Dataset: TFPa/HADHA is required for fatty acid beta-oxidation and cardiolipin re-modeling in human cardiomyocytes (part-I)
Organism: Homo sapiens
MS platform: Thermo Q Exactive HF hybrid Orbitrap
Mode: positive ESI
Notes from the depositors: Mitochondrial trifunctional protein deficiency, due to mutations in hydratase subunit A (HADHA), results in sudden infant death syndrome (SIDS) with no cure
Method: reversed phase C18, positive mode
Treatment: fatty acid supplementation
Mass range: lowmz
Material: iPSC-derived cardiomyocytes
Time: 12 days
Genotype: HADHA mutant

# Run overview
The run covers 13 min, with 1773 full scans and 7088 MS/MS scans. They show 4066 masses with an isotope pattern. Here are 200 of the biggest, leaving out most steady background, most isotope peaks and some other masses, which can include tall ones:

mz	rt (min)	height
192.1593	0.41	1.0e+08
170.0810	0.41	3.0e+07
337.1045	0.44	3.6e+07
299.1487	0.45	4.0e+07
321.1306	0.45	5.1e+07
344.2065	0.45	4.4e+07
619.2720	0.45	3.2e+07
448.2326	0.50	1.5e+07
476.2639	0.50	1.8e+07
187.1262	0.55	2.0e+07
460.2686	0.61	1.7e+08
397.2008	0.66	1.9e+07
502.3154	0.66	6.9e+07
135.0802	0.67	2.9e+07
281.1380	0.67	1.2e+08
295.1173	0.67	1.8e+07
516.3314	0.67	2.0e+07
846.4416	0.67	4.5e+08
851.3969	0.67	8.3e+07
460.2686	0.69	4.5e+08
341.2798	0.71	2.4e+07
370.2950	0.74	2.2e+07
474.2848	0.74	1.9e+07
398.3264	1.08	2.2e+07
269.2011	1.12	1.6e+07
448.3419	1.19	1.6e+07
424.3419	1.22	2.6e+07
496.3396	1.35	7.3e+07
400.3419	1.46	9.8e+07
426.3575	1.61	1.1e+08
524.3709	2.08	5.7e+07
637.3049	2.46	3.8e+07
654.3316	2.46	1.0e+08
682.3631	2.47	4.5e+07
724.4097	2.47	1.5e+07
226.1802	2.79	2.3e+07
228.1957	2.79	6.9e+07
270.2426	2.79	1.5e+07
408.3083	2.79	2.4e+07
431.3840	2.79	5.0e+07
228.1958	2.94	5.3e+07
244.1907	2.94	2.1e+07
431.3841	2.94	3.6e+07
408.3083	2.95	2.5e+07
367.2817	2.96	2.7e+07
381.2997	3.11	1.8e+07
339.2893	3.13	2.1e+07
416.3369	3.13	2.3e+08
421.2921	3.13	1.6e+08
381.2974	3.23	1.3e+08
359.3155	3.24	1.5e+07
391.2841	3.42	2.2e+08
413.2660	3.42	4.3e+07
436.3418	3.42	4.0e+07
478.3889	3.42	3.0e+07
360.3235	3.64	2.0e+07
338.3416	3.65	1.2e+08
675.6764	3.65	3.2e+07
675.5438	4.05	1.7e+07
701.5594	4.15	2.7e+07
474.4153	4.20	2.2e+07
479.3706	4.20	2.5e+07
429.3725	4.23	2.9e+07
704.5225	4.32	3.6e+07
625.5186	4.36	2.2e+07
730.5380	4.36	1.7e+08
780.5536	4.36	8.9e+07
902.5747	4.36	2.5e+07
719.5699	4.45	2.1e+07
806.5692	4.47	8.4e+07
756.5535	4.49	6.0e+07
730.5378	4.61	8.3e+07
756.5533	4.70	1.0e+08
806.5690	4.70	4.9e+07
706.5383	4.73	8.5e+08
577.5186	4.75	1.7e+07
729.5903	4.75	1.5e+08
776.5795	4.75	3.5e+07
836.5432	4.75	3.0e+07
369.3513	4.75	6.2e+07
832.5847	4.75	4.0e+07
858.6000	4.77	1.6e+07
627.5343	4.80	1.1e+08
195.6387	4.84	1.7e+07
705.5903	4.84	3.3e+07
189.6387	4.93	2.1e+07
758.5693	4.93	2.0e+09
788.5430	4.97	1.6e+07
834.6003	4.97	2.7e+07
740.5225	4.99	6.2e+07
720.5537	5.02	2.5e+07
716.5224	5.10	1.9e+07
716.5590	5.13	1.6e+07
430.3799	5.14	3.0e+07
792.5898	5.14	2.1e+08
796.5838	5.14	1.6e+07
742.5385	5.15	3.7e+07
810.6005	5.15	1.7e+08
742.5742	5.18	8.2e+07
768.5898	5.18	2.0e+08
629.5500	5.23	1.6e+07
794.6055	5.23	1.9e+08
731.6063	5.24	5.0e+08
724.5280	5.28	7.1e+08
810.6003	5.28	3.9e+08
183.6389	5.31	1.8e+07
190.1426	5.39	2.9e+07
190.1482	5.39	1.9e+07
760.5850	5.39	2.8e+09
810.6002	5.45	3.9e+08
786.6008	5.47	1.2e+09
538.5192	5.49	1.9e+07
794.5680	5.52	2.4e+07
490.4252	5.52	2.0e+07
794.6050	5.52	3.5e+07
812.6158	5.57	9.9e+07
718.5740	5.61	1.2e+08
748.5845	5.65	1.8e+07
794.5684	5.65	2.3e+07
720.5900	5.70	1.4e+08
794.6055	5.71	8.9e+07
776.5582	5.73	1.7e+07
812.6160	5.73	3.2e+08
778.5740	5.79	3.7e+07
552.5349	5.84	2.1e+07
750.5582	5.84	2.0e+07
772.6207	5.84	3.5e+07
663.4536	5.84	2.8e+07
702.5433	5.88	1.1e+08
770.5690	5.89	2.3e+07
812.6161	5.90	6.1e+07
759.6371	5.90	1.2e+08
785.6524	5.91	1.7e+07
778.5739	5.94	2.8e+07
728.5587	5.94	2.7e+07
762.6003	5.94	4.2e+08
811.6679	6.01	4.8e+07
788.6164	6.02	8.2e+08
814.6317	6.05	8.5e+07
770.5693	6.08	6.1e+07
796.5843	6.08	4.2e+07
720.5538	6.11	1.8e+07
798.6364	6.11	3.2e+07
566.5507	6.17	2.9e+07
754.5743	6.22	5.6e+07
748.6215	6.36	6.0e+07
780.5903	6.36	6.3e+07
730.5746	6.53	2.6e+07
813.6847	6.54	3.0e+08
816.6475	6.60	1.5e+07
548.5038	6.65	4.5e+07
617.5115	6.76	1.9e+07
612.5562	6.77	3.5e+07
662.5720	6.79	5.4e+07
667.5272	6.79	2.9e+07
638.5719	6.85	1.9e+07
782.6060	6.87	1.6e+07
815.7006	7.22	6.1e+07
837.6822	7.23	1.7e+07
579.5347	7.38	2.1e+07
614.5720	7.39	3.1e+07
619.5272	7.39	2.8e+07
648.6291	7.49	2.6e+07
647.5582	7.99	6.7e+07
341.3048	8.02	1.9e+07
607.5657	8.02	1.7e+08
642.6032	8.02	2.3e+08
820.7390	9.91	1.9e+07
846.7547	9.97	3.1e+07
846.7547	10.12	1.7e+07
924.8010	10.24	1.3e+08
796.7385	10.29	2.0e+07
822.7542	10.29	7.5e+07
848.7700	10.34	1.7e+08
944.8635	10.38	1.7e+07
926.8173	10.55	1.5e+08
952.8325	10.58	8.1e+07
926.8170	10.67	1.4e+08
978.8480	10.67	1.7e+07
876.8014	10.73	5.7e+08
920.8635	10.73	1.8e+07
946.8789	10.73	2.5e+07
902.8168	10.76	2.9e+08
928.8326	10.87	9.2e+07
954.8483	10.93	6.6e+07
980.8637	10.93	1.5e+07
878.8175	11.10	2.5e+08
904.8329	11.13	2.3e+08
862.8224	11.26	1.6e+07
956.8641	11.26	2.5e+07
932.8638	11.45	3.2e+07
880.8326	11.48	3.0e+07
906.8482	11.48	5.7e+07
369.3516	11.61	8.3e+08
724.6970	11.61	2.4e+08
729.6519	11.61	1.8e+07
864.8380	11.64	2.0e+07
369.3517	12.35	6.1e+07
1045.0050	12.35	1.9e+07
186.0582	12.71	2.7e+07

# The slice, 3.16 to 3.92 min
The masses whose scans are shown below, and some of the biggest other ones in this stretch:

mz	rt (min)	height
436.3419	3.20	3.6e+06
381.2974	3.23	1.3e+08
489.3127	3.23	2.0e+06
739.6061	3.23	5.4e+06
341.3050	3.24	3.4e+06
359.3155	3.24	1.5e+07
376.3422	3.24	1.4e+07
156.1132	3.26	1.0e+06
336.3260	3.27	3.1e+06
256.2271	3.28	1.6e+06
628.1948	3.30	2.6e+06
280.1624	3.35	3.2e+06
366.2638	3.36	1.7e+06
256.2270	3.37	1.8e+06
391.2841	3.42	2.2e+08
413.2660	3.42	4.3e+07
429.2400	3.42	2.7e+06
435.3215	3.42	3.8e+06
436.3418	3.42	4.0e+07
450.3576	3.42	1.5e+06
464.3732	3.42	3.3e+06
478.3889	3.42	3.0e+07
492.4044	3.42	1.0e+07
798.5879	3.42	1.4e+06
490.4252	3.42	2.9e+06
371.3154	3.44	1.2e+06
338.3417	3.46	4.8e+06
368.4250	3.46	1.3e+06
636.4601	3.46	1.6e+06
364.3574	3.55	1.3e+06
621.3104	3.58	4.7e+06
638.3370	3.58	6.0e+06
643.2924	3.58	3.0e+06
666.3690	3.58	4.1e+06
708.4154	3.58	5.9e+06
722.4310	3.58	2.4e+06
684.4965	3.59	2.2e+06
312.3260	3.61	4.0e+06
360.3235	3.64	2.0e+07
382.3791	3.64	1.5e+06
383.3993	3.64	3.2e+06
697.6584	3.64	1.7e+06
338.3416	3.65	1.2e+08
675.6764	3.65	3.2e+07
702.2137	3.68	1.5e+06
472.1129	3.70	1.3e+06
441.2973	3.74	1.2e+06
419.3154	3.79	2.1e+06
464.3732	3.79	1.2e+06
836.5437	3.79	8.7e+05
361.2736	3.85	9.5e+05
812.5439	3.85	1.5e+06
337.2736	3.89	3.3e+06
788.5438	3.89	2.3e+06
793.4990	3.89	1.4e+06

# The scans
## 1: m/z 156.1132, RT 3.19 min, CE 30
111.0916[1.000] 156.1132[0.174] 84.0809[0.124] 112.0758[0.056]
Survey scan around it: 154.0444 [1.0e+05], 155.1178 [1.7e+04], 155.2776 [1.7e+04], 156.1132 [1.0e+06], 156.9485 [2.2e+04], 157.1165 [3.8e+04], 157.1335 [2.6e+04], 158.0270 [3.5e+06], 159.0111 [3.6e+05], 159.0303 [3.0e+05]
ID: Likely formula C7H13N3O ([M+H]+, ion C7H14N3O+). Likely class: Carboxylic acids and derivatives.
Fragment ions: 156.1132 precursor; 112.0758 C6H10NO+ loss of CH4N2; 111.0916 C6H11N2+ loss of CH3NO; 84.0809 C5H10N+ loss of C2H4N2O

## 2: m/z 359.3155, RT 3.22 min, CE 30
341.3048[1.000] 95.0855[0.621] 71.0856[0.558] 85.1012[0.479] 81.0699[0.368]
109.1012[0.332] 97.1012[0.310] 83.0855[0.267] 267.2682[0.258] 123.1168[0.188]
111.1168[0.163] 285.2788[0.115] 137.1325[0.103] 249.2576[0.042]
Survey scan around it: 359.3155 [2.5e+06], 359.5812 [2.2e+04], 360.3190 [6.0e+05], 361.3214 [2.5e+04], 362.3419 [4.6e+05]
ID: C21H42O4, [M+H]+: MG 18:0 or an isomer (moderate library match). (monoacylglycerol).
Fragment ions: 341.3048 C21H41O3+ loss of H2O; 285.2788 C18H37O2+ loss of C3H6O2; 267.2682 C18H35O+ loss of C3H8O3; 249.2576 C18H33+; 137.1325 C10H17+; 123.1168 C9H15+; 111.1168 C8H15+; 109.1012 C8H13+; 97.1012 C7H13+; 95.0855 C7H11+; 85.1012 C6H13+; 83.0855 C6H11+; 81.0699 C6H9+; 71.0856 C5H11+

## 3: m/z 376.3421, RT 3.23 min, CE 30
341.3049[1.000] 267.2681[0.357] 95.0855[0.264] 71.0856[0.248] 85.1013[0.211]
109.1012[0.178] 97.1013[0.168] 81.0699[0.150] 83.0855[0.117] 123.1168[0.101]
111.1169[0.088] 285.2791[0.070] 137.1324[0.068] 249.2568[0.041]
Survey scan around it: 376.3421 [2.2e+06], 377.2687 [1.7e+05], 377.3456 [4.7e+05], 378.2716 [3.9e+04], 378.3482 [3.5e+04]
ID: Appears at about the same time as scan 2, and the two masses fit one molecule, C21H42O4, as [M+H]+ there and [M+NH4]+ here. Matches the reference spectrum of MG 18:0: C21H42O4, ion [M+NH4]+. Compound class: monoacylglycerol.
Fragment ions: 341.3049 C21H41O3+ loss of H2O + NH3; 285.2791 C18H37O2+ loss of C3H9NO2; 267.2681 C18H35O+; 249.2568 C18H33+; 137.1324 C10H17+; 123.1168 C9H15+; 111.1169 C8H15+; 109.1012 C8H13+; 97.1013 C7H13+; 95.0855 C7H11+; 85.1013 C6H13+; 83.0855 C6H11+; 81.0699 C6H9+; 71.0856 C5H11+

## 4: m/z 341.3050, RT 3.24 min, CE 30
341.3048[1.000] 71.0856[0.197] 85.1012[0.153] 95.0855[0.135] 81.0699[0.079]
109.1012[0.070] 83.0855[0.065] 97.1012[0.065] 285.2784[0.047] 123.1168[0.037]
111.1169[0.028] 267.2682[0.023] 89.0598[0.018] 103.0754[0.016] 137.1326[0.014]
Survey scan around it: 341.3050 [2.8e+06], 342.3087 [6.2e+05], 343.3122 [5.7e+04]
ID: Comes out with scan 3, and together they fit one molecule, C21H42O4, as [M+NH4]+ there and [M+H-H2O]+ here. So this ion is probably C21H41O3+.
Fragment ions: 341.3048 precursor; 285.2784 C18H37O2+ loss of C3H4O; 267.2682 C18H35O+ loss of C3H6O2; 137.1326 C10H17+; 123.1168 C9H15+; 111.1169 C8H15+; 109.1012 C8H13+; 103.0754 C5H11O2+; 97.1012 C7H13+; 95.0855 C7H11+; 85.1012 C6H13+; 83.0855 C6H11+; 81.0699 C6H9+; 71.0856 C5H11+

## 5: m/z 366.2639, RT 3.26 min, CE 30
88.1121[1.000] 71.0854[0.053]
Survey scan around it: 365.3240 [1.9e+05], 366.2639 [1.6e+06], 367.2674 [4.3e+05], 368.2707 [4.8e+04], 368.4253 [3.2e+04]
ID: Ion formula probably C21H36NO4+.
Fragment ions: 88.1121 C5H14N+; 71.0854 C5H11+

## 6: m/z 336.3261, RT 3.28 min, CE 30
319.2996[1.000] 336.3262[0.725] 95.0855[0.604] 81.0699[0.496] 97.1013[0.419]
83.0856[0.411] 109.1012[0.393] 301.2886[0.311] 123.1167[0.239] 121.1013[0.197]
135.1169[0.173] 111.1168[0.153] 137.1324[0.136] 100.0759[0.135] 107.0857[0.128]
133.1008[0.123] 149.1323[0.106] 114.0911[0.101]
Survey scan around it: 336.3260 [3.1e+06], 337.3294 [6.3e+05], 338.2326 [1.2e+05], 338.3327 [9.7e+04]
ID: Likely formula C22H41NO ([M+H]+, ion C22H42NO+).
Fragment ions: 336.3262 precursor; 319.2996 C22H39O+ loss of NH3; 301.2886 C22H37+ loss of H2O + NH3; 149.1323 C11H17+ loss of C11H25NO; 137.1324 C10H17+ loss of C12H25NO; 135.1169 C10H15+; 133.1008 C10H13+; 123.1167 C9H15+; 121.1013 C9H13+; 114.0911 C6H12NO+; 111.1168 C8H15+; 109.1012 C8H13+; 107.0857 C8H11+; 100.0759 C5H10NO+; 97.1013 C7H13+; 95.0855 C7H11+; 83.0856 C6H11+; 81.0699 C6H9+

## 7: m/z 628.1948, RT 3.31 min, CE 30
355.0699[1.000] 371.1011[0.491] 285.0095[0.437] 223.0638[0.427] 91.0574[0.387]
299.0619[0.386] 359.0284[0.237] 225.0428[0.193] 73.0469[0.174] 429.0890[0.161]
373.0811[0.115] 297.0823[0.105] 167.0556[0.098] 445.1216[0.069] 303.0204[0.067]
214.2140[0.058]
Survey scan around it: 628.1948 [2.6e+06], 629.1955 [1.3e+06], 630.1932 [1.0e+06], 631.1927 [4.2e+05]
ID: Likely siloxane background ion.

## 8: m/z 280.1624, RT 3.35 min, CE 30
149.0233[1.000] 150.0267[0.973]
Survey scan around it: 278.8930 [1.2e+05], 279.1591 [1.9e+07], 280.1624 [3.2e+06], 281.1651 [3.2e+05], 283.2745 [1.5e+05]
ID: The ion is C16H23O4+. Likely class: Benzene and substituted derivatives. What was isolated is the M+1 isotope of that ion.

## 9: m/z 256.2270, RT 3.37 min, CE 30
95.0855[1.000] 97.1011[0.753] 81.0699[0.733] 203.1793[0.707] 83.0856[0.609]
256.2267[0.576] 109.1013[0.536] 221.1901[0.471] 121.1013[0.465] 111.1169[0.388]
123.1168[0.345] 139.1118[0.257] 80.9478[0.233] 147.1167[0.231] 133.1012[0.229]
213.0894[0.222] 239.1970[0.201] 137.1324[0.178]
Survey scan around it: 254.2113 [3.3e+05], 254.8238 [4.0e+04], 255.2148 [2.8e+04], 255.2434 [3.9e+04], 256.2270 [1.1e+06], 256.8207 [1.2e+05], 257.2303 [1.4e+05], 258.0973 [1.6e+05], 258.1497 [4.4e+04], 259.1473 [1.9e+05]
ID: The ion is C15H30NO2+.
Fragment ions: 256.2267 precursor; 221.1901 C15H25O+ loss of H2O + NH3; 203.1793 C15H23+ loss of 2 H2O + NH3; 139.1118 C9H15O+ loss of C6H15NO; 137.1324 C10H17+ loss of C5H13NO2; 133.1012 C10H13+; 123.1168 C9H15+ loss of C6H15NO2; 121.1013 C9H13+; 111.1169 C8H15+ loss of C7H15NO2; 109.1013 C8H13+ loss of C7H17NO2; 97.1011 C7H13+ loss of C8H17NO2; 95.0855 C7H11+ loss of C8H19NO2; 83.0856 C6H11+ loss of C9H19NO2; 81.0699 C6H9+ loss of C9H21NO2

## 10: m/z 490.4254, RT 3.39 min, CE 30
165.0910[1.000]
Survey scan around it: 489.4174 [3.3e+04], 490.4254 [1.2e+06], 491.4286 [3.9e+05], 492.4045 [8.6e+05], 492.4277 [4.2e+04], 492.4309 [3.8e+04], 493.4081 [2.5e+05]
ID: The ion is C31H56NO3+. Likely class: Prenol lipids.
Fragment ions: 165.0910 C10H13O2+

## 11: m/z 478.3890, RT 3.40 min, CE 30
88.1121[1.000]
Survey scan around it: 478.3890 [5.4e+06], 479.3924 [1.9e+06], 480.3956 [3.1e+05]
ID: Ion formula probably C29H52NO4+.
Fragment ions: 88.1121 C5H14N+

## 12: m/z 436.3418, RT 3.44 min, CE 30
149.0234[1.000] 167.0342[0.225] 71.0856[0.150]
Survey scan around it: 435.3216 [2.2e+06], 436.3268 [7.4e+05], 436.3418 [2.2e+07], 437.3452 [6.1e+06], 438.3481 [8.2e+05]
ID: Likely formula C26H42O4 ([M+NH4]+, ion C26H46NO4+).
Fragment ions: 167.0342 C8H7O4+; 149.0234 C8H5O3+; 71.0856 C5H11+
Possible structures for C26H42O4 [M+NH4]+ (probability): Dinonyl phthalate, CCCCCCCCCOC(=O)c1ccccc1C(=O)OCCCCCCCCC (0.11); Octyl decyl phthalate, CCCCCCCCCCOC(=O)c1ccccc1C(=O)OCCCCCCCC (0.05); 1-O-heptyl 2-O-undecyl benzene-1,2-dicarboxylate, CCCCCCCCCCCOC(=O)c1ccccc1C(=O)OCCCCCCC (0.04); bis(2-ethylheptyl) benzene-1,2-dicarboxylate, CCCCCC(CC)COC(=O)c1ccccc1C(=O)OCC(CC)CCCCC (0.03); none of these (0.77)

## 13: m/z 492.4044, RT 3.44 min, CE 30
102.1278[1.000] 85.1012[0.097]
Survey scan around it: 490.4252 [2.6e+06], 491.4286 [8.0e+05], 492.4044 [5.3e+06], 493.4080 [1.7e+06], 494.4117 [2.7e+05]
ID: Ion formula probably C30H54NO4+.
Fragment ions: 102.1278 C6H16N+; 85.1012 C6H13+

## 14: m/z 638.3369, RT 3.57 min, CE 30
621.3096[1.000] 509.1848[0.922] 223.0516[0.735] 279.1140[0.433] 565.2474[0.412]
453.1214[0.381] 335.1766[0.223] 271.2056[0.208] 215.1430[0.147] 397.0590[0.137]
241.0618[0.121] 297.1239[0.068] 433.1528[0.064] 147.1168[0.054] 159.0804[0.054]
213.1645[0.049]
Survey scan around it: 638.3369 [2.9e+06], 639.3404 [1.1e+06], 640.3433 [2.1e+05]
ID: Tentatively CC(C)(C)c1ccc(OP2OCC3(CO2)COP(=O)(Oc2ccc(C(C)(C)C)cc2C(C)(C)C)OC3)c(C(C)(C)C)c1 (C33H50O7P2, [M+NH4]+).
Fragment ions: 621.3096 C33H51O7P2+ loss of NH3; 565.2474 C29H43O7P2+ loss of C4H11N; 509.1848 C25H35O7P2+ loss of C8H19N; 453.1214 C21H27O7P2+ loss of C12H27N; 433.1528 C19H31O7P2+; 397.0590 C17H19O7P2+; 335.1766 C19H28O3P+; 279.1140 C15H20O3P+; 271.2056 C19H27O+; 241.0618 C11H14O4P+; 223.0516 C11H12O3P+; 215.1430 C15H19O+; 213.1645 C16H21+; 159.0804 C11H11O+; 147.1168 C11H15+
Possible structures for C33H50O7P2 [M+NH4]+ (probability): CC(C)(C)c1ccc(OP2OCC3(CO2)COP(=O)(Oc2ccc(C(C)(C)C)cc2C(C)(C)C)OC3)c(C(C)(C)C)c1 (0.55); none of these (0.45)

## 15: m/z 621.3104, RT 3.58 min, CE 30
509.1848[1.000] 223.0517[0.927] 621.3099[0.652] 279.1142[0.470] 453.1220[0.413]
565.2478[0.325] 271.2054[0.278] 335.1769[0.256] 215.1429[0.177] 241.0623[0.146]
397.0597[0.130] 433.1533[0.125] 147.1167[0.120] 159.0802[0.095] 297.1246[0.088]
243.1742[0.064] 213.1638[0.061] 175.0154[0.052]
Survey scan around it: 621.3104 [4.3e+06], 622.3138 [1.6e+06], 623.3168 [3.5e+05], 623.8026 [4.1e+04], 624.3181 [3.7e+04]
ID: Appears at about the same time as scan 14, and the two masses fit one molecule, C33H50O7P2, as [M+NH4]+ there and [M+H]+ here. The ion is then C33H51O7P2+.
Fragment ions: 621.3099 precursor; 565.2478 C29H43O7P2+ loss of C4H8; 509.1848 C25H35O7P2+ loss of C8H16; 453.1220 C21H27O7P2+ loss of C12H24; 433.1533 C19H31O7P2+ loss of C14H20; 397.0597 C17H19O7P2+; 335.1769 C19H28O3P+; 297.1246 C15H22O4P+; 279.1142 C15H20O3P+; 271.2054 C19H27O+; 243.1742 C17H23O+; 241.0623 C11H14O4P+; 223.0517 C11H12O3P+; 215.1429 C15H19O+; 213.1638 C16H21+; 175.0154 C6H8O4P+; 159.0802 C11H11O+; 147.1167 C11H15+

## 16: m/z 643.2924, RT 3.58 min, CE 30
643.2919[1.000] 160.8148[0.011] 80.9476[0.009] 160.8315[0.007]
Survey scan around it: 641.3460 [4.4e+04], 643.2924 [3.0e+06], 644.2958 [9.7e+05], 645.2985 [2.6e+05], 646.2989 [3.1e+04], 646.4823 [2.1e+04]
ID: Elutes with scan 14, and the two masses fit one molecule, C33H50O7P2, as [M+NH4]+ there and [M+Na]+ here. That would make the ion C33H50NaO7P2+.

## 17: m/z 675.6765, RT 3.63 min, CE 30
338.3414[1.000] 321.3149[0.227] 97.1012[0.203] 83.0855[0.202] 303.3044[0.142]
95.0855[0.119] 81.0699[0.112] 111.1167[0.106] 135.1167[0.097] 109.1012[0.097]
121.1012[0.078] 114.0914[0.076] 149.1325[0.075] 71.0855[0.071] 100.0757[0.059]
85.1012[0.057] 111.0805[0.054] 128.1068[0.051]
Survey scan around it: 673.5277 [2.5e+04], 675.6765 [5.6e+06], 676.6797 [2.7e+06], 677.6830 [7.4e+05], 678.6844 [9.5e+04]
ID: The ion is C44H87N2O2+. Likely class: Fatty Acyls.
Fragment ions: 338.3414 C22H44NO+; 321.3149 C22H41O+; 303.3044 C22H39+; 149.1325 C11H17+; 135.1167 C10H15+; 128.1068 C7H14NO+; 121.1012 C9H13+; 114.0914 C6H12NO+; 111.1167 C8H15+; 111.0805 C7H11O+; 109.1012 C8H13+; 100.0757 C5H10NO+; 97.1012 C7H13+; 95.0855 C7H11+; 85.1012 C6H13+; 83.0855 C6H11+; 81.0699 C6H9+; 71.0855 C5H11+

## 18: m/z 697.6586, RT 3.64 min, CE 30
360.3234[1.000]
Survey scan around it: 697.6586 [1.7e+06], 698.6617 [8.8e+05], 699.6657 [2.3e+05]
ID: The ion is C44H86N2NaO2+. This ion alone may not settle the call.
Fragment ions: 360.3234 C22H43NNaO+

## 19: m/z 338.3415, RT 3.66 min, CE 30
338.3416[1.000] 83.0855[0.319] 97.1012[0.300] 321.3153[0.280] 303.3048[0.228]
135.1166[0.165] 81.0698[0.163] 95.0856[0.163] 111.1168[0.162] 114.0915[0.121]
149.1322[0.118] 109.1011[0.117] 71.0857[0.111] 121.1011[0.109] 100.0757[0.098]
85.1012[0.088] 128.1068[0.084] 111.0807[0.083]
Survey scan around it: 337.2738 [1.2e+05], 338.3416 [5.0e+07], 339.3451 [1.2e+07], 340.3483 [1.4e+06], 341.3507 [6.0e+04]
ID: The ion is C22H44NO+. Likely class: Fatty Acyls. May be an in-source fragment.
Fragment ions: 338.3416 precursor; 321.3153 C22H41O+ loss of NH3; 303.3048 C22H39+ loss of H2O + NH3; 149.1322 C11H17+; 135.1166 C10H15+; 128.1068 C7H14NO+; 121.1011 C9H13+; 114.0915 C6H12NO+; 111.1168 C8H15+; 111.0807 C7H11O+; 109.1011 C8H13+; 100.0757 C5H10NO+; 97.1012 C7H13+; 95.0856 C7H11+; 85.1012 C6H13+; 83.0855 C6H11+; 81.0698 C6H9+; 71.0857 C5H11+

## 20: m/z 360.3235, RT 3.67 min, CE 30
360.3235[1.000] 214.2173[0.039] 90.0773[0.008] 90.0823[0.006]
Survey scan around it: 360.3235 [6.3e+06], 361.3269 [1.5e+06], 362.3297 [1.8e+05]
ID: Elutes with scan 19, and the two masses fit one molecule, C22H43NO, as [M+H]+ there and [M+Na]+ here. Lipid FA 22:1 amide (C22H43NO, [M+Na]+); chains and positions are not fixed. This ion alone may not settle the call.
Fragment ions: 360.3235 precursor; 214.2173 C13H28NO+ loss of C9H15Na

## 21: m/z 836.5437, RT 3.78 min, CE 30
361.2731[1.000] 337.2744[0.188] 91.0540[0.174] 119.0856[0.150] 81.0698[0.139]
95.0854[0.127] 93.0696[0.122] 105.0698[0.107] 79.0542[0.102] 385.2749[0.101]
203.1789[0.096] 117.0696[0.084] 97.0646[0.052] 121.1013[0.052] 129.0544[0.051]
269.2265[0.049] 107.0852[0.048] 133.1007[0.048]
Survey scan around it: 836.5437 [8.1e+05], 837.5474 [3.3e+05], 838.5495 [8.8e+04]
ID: Tentatively the lipid PS 40:6 (C46H78NO10P, [M+H]+).
Fragment ions: 361.2731 C23H37O3+; 337.2744 C21H37O3+; 269.2265 C20H29+; 203.1789 C15H23+; 133.1007 C10H13+; 129.0544 C6H9O3+; 121.1013 C9H13+; 119.0856 C9H11+; 117.0696 C9H9+; 107.0852 C8H11+; 105.0698 C8H9+; 97.0646 C6H9O+; 95.0854 C7H11+; 93.0696 C7H9+; 91.0540 C7H7+; 81.0698 C6H9+; 79.0542 C6H7+

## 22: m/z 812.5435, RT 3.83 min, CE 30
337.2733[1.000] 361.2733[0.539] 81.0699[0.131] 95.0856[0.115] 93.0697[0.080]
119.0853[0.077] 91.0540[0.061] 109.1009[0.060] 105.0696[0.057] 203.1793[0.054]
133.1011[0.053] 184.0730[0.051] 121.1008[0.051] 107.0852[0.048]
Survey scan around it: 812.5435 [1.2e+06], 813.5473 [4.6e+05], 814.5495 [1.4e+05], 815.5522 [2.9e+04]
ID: Ion formula probably C44H79NO10P+.
Fragment ions: 361.2733 C23H37O3+; 337.2733 C21H37O3+; 203.1793 C15H23+; 184.0730 C5H15NO4P+; 133.1011 C10H13+; 121.1008 C9H13+; 119.0853 C9H11+; 109.1009 C8H13+; 107.0852 C8H11+; 105.0696 C8H9+; 95.0856 C7H11+; 93.0697 C7H9+; 91.0540 C7H7+; 81.0699 C6H9+

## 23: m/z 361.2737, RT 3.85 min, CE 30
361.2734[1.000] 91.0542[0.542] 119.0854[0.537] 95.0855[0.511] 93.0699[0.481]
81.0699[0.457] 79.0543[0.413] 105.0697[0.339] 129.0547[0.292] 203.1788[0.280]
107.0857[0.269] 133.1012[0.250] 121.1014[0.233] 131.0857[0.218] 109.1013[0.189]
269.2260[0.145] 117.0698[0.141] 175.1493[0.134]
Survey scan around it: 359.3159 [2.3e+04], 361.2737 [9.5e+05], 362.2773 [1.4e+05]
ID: Comes out with scan 22, whose fragments include this mass, so it may be a piece formed before the scan. From this scan alone: The ion is C23H37O3+.
Fragment ions: 361.2734 precursor; 269.2260 C20H29+ loss of C3H8O3; 203.1788 C15H23+ loss of C8H14O3; 133.1012 C10H13+; 131.0857 C10H11+; 129.0547 C6H9O3+; 121.1014 C9H13+; 119.0854 C9H11+; 117.0698 C9H9+; 109.1013 C8H13+; 107.0857 C8H11+; 105.0697 C8H9+; 95.0855 C7H11+; 93.0699 C7H9+; 91.0542 C7H7+; 81.0699 C6H9+; 79.0543 C6H7+

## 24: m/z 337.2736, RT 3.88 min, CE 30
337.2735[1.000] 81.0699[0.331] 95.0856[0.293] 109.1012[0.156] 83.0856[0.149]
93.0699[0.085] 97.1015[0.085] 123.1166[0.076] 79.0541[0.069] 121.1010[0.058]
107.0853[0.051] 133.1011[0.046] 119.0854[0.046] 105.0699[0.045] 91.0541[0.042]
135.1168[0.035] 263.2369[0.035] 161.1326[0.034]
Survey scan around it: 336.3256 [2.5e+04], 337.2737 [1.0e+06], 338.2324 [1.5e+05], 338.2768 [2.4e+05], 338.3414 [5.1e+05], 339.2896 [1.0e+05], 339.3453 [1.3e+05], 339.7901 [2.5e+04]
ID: The ion is C21H37O3+.
Fragment ions: 337.2735 precursor; 263.2369 C18H31O+ loss of C3H6O2; 161.1326 C12H17+ loss of C9H20O3; 135.1168 C10H15+; 133.1011 C10H13+; 123.1166 C9H15+; 121.1010 C9H13+; 119.0854 C9H11+; 109.1012 C8H13+; 107.0853 C8H11+; 105.0699 C8H9+; 97.1015 C7H13+; 95.0856 C7H11+; 93.0699 C7H9+; 91.0541 C7H7+; 83.0856 C6H11+; 81.0699 C6H9+; 79.0541 C6H7+

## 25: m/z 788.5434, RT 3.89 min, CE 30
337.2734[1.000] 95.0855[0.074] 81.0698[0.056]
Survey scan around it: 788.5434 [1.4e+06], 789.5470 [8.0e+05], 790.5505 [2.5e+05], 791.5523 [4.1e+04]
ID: The ion is C42H79NO10P+. Likely class: Glycerophospholipids.
Fragment ions: 337.2734 C21H37O3+; 95.0855 C7H11+; 81.0698 C6H9+

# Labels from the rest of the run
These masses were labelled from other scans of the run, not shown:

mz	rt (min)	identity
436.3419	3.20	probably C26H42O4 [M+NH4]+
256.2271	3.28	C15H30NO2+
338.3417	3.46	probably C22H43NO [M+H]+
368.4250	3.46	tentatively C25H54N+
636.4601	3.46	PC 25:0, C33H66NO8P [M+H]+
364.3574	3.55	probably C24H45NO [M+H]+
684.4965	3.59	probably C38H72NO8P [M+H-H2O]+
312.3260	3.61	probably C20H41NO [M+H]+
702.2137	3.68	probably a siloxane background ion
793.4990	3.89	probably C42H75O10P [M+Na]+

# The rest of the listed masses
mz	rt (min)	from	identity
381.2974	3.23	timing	probably [M+Na]+ of the molecule that gives 376.3422 (putatively MG 18:0)
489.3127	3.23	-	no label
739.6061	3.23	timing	probably [2M+Na]+ of the molecule that gives 376.3422 (putatively MG 18:0)
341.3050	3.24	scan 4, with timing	probably [M+H-H2O]+ of the molecule that gives 376.3422 (putatively MG 18:0)
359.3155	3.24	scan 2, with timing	probably [M+H]+ of the molecule that gives 376.3422 (putatively MG 18:0)
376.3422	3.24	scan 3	putatively MG 18:0, C21H42O4 [M+NH4]+
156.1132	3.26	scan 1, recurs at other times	probably C7H13N3O [M+H]+ (perhaps background, or a peak's tail)
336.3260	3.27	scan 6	probably C22H41NO [M+H]+
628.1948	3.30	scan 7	probably a siloxane background ion
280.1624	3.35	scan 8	perhaps an isotope peak of C16H23O4+
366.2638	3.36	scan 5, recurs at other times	tentatively C21H36NO4+ (perhaps background, or a peak's tail)
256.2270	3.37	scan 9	C15H30NO2+
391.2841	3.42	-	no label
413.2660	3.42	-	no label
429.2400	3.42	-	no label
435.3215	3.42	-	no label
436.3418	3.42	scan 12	probably C26H42O4 [M+NH4]+
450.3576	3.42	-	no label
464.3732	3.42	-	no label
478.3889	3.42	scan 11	tentatively C29H52NO4+
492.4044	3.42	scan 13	tentatively C30H54NO4+
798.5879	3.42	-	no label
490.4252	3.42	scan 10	C31H56NO3+
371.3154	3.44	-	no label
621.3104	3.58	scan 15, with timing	probably [M+H]+ of the molecule that gives 638.3370 (C33H50O7P2), usually a lab contaminant
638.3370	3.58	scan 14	tentatively CC(C)(C)c1ccc(OP2OCC3(CO2)COP(=O)(Oc2ccc(C(C)(C)C)cc2C(C)(C)C)OC3)c(C(C)(C)C)c1, C33H50O7P2 [M+NH4]+, usually a lab contaminant
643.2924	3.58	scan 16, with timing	probably [M+Na]+ of the molecule that gives 638.3370 (C33H50O7P2), usually a lab contaminant
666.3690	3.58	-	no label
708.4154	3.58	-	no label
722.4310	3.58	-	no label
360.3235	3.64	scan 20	likely FA 22:1 amide, C22H43NO [M+Na]+, usually a lab contaminant
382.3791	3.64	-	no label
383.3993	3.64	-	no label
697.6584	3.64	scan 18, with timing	probably [2M+Na]+ of the molecule that gives 360.3235 (likely FA 22:1 amide), usually a lab contaminant
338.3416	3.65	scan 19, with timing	probably [M+H]+ of the molecule that gives 360.3235 (likely FA 22:1 amide), usually a lab contaminant
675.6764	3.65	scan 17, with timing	probably [2M+H]+ of the molecule that gives 360.3235 (likely FA 22:1 amide), usually a lab contaminant
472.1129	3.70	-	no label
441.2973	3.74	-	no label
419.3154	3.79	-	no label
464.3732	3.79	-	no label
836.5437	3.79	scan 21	tentatively PS 40:6, C46H78NO10P [M+H]+
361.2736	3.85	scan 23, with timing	C23H37O3+, probably an in-source fragment of the molecule that gives 812.5439 (tentatively C44H79NO10P+)
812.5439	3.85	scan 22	tentatively C44H79NO10P+
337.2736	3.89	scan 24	C21H37O3+
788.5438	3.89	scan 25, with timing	probably [M+NH4]+ of the molecule that gives 793.4990 (C42H75O10P)

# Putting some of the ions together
- At 3.24 min, 5 masses probably come from one molecule, putatively MG 18:0 (C21H42O4): 376.3422 [M+NH4]+, 359.3155 [M+H]+, 381.2974 [M+Na]+, 341.3050 [M+H-H2O]+ and 739.6061 [2M+Na]+.
- At 3.58 min, 3 masses probably come from one molecule, tentatively CC(C)(C)c1ccc(OP2OCC3(CO2)COP(=O)(Oc2ccc(C(C)(C)C)cc2C(C)(C)C)OC3)c(C(C)(C)C)c1 (C33H50O7P2), usually a lab contaminant: 638.3370 [M+NH4]+, 621.3104 [M+H]+ and 643.2924 [M+Na]+.
- At 3.64 min, 4 masses probably come from one molecule, likely FA 22:1 amide (C22H43NO), usually a lab contaminant: 360.3235 [M+Na]+, 338.3416 [M+H]+, 675.6764 [2M+H]+ and 697.6584 [2M+Na]+.
- At 3.89 min, 2 masses probably come from one molecule, C42H75O10P: 793.4990 [M+Na]+ and 788.5438 [M+NH4]+.